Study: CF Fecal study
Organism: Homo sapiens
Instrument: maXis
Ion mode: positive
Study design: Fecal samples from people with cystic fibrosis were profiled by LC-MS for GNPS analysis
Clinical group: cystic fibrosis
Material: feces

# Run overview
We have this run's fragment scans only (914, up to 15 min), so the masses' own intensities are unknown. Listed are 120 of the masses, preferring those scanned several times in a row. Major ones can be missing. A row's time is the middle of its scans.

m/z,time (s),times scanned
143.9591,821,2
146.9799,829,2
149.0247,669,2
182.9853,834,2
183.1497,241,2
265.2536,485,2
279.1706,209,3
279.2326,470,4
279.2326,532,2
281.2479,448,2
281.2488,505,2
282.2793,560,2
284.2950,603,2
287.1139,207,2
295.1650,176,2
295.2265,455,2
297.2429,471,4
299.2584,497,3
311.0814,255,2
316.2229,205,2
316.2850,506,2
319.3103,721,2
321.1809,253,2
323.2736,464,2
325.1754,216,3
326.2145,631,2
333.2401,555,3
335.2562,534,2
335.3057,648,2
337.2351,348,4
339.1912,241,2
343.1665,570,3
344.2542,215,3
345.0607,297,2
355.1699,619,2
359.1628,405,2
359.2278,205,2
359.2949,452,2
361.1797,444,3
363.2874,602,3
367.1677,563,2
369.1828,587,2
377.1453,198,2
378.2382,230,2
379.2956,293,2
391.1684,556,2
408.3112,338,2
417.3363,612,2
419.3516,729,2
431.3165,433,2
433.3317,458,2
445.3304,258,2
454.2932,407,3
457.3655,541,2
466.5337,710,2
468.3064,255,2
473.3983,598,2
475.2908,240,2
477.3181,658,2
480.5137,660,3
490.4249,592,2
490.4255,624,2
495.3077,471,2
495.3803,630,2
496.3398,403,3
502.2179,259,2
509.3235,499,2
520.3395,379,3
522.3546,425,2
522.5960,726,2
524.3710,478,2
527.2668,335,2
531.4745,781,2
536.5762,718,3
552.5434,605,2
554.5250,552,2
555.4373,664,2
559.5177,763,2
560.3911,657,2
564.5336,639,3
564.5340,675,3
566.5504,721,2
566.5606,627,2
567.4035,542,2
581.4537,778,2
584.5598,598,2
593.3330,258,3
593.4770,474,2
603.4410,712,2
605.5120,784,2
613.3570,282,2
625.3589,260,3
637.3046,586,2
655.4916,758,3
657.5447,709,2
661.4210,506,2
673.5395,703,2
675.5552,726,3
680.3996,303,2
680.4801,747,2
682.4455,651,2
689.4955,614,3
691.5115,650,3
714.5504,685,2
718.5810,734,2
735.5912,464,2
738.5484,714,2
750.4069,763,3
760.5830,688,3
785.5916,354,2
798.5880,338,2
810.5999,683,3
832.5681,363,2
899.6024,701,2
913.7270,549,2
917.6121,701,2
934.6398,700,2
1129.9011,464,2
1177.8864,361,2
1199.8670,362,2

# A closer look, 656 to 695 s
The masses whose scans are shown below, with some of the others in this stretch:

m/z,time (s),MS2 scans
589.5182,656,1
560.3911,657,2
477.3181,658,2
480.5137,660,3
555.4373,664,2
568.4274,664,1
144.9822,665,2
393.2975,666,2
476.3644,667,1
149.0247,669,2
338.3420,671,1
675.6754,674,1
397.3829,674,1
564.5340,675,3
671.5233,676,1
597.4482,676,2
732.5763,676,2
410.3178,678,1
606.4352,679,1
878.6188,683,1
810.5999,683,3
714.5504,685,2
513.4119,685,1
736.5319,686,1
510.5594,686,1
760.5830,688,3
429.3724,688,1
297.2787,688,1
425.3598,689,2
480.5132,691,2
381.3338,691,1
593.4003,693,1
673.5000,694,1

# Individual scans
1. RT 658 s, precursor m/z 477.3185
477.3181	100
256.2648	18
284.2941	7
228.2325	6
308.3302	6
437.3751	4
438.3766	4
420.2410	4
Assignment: Tentative composition C26H46NaO6+. Another ion of the same compound would help confirm this.

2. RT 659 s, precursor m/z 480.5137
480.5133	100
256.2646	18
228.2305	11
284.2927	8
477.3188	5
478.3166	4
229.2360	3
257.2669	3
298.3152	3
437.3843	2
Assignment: Composition C32H66NO+; not identified further. A better scan would help confirm this.

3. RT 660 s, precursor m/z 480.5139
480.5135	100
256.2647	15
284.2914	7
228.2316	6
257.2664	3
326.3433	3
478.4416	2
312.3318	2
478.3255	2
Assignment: Tentatively N-dodecylicosanamide, CCCCCCCCCCCCCCCCCCCC(=O)NCCCCCCCCCCCC or a related isomer (C32H65NO, [M+H]+). A better scan would help confirm this. Estimated probability 0.50.
Peak assignments:
  m/z 228.2316 C14H30NO+
  m/z 256.2647 C16H34NO+
  m/z 326.3433 C21H44NO+
  m/z 480.5135 C32H66NO+ precursor

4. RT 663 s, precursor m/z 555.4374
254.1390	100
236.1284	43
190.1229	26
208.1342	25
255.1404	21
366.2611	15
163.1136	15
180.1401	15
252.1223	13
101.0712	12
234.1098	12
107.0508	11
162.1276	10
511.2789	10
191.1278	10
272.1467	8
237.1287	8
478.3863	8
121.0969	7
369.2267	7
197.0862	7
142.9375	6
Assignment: Tentative composition C31H59N2O6+. Estimated probability 0.51.
Peak assignments:
  m/z 101.0712 C4H9N2O+
  m/z 121.0969 C4H13N2O2+
  m/z 162.1276 C11H16N+
  m/z 190.1229 C12H16NO+
  m/z 208.1342 C12H18NO2+
  m/z 236.1284 C13H18NO3+
  m/z 252.1223 C13H18NO4+
  m/z 254.1390 C13H20NO4+
  m/z 369.2267 C20H33O6+
  m/z 478.3863 C29H52NO4+

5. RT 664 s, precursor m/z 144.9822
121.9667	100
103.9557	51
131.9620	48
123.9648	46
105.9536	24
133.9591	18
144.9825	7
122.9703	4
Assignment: Reads as inorganic or metal-containing ion. Estimated probability 0.80.

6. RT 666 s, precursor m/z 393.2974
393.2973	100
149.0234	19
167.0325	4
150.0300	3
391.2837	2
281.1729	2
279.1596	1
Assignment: Likely formula C22H42O4 ([M+Na]+, ion C22H42NaO4+).

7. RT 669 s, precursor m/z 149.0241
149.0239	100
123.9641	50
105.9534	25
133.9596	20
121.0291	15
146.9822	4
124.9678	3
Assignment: Reads as inorganic or metal-containing ion. Estimated probability 0.80.

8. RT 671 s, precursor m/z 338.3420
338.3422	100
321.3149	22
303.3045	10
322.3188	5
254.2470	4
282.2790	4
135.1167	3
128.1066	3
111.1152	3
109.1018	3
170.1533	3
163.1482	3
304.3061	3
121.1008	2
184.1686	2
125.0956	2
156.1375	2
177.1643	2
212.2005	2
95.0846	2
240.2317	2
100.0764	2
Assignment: Composition C22H44NO+; not identified further. Estimated probability 1.00. Class: Fatty Acyls.
Peak assignments:
  m/z 95.0846 C7H11+
  m/z 100.0764 C5H10NO+
  m/z 109.1018 C8H13+
  m/z 121.1008 C9H13+
  m/z 125.0956 C8H13O+
  m/z 128.1066 C7H14NO+
  m/z 135.1167 C10H15+
  m/z 156.1375 C9H18NO+
  m/z 163.1482 C12H19+
  m/z 170.1533 C10H20NO+
  m/z 177.1643 C13H21+
  m/z 184.1686 C11H22NO+
  m/z 212.2005 C13H26NO+
  m/z 240.2317 C15H30NO+
  m/z 254.2470 C16H32NO+
  m/z 282.2790 C18H36NO+
  m/z 303.3045 C22H39+
  m/z 321.3149 C22H41O+
  m/z 338.3422 C22H44NO+ precursor

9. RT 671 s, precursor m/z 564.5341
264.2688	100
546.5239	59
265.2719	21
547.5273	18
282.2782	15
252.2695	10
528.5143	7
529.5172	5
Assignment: ceramide; Cer 18:1;O2/18:1; C36H69NO3; [M+H]+. Double-bond positions are not determined.
Peak assignments:
  m/z 252.2695 C17H34N+
  m/z 264.2688 C18H34N+
  m/z 282.2782 C18H36NO+
  m/z 528.5143 C36H66NO+
  m/z 546.5239 C36H68NO2+

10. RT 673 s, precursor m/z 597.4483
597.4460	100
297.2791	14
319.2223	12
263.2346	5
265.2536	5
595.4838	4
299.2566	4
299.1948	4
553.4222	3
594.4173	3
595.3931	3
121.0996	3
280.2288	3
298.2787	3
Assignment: Tentative composition C36H62NaO5+. Another ion of the same compound would help confirm this. Estimated probability 0.76.
Peak assignments:
  m/z 263.2346 C16H32NaO+
  m/z 265.2536 C18H33O+
  m/z 297.2791 C19H37O2+
  m/z 299.2566 C18H35O3+
  m/z 597.4460 C36H62NaO5+ precursor

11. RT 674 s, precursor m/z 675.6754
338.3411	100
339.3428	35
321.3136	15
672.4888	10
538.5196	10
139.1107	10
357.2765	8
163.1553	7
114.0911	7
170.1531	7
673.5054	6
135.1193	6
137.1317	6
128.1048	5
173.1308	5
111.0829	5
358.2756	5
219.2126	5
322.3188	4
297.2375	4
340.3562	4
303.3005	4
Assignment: A weak lead: FA 22:1 amide, C22H43NO, [2M+H]+. Another ion of the same compound would help confirm this. Estimated probability 0.68.
Peak assignments:
  m/z 114.0911 C6H12NO+
  m/z 137.1317 C10H17+
  m/z 170.1531 C10H20NO+
  m/z 303.3005 C17H39N2O2+
  m/z 321.3136 C22H41O+
  m/z 338.3411 C22H44NO+
  m/z 340.3562 C22H46NO+

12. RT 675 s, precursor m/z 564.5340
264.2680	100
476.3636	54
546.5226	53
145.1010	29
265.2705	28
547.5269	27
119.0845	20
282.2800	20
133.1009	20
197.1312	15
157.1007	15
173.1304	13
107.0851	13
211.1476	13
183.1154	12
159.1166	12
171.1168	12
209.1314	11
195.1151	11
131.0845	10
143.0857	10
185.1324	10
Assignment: [M+H]+ of Cer 18:1;O2/18:1, C36H69NO3 (rule-based lipid annotation).
Peak assignments:
  m/z 107.0851 C8H11+
  m/z 119.0845 C9H11+
  m/z 131.0845 C10H11+
  m/z 133.1009 C10H13+
  m/z 143.0857 C11H11+
  m/z 145.1010 C11H13+
  m/z 157.1007 C12H13+
  m/z 159.1166 C12H15+
  m/z 171.1168 C13H15+
  m/z 185.1324 C14H17+
  m/z 211.1476 C16H19+
  m/z 264.2680 C18H34N+
  m/z 282.2800 C18H36NO+
  m/z 546.5226 C36H68NO2+

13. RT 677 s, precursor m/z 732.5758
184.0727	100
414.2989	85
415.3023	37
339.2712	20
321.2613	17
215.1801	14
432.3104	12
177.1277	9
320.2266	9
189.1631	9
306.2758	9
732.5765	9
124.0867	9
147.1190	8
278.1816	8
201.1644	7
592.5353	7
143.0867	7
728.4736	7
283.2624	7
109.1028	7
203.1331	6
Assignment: Small ions: 124.0867 C6H10N3+. No formula scored well. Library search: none.

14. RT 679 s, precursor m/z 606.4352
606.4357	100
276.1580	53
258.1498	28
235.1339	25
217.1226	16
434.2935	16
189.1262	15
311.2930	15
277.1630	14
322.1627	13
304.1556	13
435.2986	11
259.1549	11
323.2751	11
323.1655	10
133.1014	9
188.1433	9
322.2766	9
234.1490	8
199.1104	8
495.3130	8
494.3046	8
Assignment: Small ions: 133.1014 C10H13+. No formula scored well. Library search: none.

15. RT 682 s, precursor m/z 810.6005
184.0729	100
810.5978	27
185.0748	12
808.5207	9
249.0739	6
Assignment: Likely formula C46H84NO8P ([M+H]+, ion C46H85NO8P+). Estimated probability 0.97. Class: Glycerophospholipids.
Peak assignments:
  m/z 184.0729 C5H15NO4P+
  m/z 249.0739 C6H18O8P+
  m/z 810.5978 C46H85NO8P+ precursor

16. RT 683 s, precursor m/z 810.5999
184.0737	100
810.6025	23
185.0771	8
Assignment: Likely formula C46H84NO8P ([M+H]+, ion C46H85NO8P+). Estimated probability 0.97. Class: Glycerophospholipids.
Peak assignments:
  m/z 184.0737 C5H15NO4P+
  m/z 810.6025 C46H85NO8P+ precursor

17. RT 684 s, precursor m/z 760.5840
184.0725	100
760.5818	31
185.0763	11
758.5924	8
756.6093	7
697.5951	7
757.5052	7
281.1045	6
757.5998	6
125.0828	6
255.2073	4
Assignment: Level 3: PC 34:1 | C42H82NO8P | [M+H]+. Sum composition; the individual chains are not resolved.
Peak assignments:
  m/z 184.0725 C5H15NO4P+
  m/z 760.5818 C42H83NO8P+ precursor

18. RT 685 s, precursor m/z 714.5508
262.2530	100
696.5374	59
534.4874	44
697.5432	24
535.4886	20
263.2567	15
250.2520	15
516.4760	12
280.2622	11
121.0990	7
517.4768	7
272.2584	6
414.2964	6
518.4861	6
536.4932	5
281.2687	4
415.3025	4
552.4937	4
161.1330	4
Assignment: A weak lead: HexCer 34:2;O3, C40H75NO9, [M+H]+. Estimated probability 0.60.
Peak assignments:
  m/z 161.1330 C12H17+
  m/z 250.2520 C17H32N+
  m/z 262.2530 C18H32N+
  m/z 272.2584 C16H34NO2+
  m/z 280.2622 C18H34NO+
  m/z 516.4760 C34H62NO2+
  m/z 517.4768 C38H61+
  m/z 534.4874 C34H64NO3+
  m/z 696.5374 C40H74NO8+

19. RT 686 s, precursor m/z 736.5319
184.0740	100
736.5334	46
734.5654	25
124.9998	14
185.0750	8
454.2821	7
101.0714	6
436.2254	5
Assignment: Elutes with scan 18, and the two masses fit one molecule, C40H75NO9, as [M+H]+ there and [M+Na]+ here. Going by this scan only: Level 3: PC O-34:6 | C42H74NO7P | [M+H]+. Sum composition; the individual chains are not resolved.
Peak assignments:
  m/z 124.9998 C2H6O4P+
  m/z 184.0740 C5H15NO4P+
  m/z 436.2254 C23H35NO5P+
  m/z 736.5334 C42H75NO7P+ precursor

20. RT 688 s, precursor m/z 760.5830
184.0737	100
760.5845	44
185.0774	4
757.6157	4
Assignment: PC 34:1, C42H82NO8P, [M+H]+; phosphatidylcholine by its class-specific fragments. Only the total of carbons and double bonds is known.
Peak assignments:
  m/z 184.0737 C5H15NO4P+
  m/z 760.5845 C42H83NO8P+ precursor

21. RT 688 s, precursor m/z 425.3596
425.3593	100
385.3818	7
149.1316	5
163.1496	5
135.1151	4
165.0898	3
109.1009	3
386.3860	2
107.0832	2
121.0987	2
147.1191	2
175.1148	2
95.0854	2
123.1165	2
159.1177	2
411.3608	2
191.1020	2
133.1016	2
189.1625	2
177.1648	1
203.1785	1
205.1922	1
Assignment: Small ions: 159.1177 C12H15+, 149.1316 C11H17+, 133.1016 C10H13+, 123.1165 C9H15+, 109.1009 C8H13+, 95.0854 C7H11+. No formula scored well. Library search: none.

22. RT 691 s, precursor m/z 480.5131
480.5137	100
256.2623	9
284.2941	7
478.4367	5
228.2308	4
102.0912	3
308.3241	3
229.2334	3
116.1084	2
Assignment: Likely formula C32H65NO ([M+H]+, ion C32H66NO+). Estimated probability 0.78.
Peak assignments:
  m/z 102.0912 C5H12NO+
  m/z 256.2623 C16H34NO+
  m/z 284.2941 C18H38NO+
  m/z 480.5137 C32H66NO+ precursor

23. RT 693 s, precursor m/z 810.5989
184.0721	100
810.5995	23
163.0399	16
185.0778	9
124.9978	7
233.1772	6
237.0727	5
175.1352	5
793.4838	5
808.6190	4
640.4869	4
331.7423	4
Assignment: PC 38:4, C46H84NO8P, [M+H]+; phosphatidylcholine by its class-specific fragments.
Peak assignments:
  m/z 163.0399 C9H7O3+
  m/z 810.5995 C46H85NO8P+ precursor

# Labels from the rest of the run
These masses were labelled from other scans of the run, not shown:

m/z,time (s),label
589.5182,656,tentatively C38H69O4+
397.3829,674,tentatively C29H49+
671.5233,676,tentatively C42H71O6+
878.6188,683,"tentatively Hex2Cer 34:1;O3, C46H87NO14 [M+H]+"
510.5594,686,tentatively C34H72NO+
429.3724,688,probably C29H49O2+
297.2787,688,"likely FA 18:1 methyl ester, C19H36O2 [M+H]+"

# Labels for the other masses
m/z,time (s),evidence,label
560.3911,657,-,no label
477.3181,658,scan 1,tentatively C26H46NaO6+
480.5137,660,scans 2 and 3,"tentatively N-dodecylicosanamide or an isomer, C32H65NO [M+H]+, usually a lab contaminant"
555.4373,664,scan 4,tentatively C31H59N2O6+
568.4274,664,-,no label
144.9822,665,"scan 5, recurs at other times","probably an inorganic or metal-containing ion (perhaps background, or a peak's tail)"
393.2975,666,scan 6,probably C22H42O4 [M+Na]+
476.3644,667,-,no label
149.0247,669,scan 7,probably an inorganic or metal-containing ion
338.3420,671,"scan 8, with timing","probably [M+H]+ of the molecule that gives 675.6754 (tentatively FA 22:1 amide), usually a lab contaminant"
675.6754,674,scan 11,"tentatively FA 22:1 amide, C22H43NO [2M+H]+, usually a lab contaminant"
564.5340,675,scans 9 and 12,"Cer 18:1;O2/18:1, C36H69NO3 [M+H]+"
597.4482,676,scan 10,tentatively C36H62NaO5+
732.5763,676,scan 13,no label
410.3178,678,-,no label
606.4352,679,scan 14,no label
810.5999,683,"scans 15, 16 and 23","PC 38:4, C46H84NO8P [M+H]+"
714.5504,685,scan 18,"tentatively HexCer 34:2;O3, C40H75NO9 [M+H]+"
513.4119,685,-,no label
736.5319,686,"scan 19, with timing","PC O-34:6, C42H74NO7P [M+H]+, though it may just be [M+Na]+ of the molecule that gives 714.5504 (tentatively HexCer 34:2;O3)"
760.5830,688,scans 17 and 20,"PC 34:1, C42H82NO8P [M+H]+"
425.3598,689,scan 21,no label
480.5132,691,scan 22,probably C32H65NO [M+H]+
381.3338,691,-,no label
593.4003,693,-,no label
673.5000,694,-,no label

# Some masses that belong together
- At 674 s, 2 masses probably come from one molecule, tentatively FA 22:1 amide (C22H43NO), usually a lab contaminant: 675.6754 [2M+H]+ and 338.3420 [M+H]+.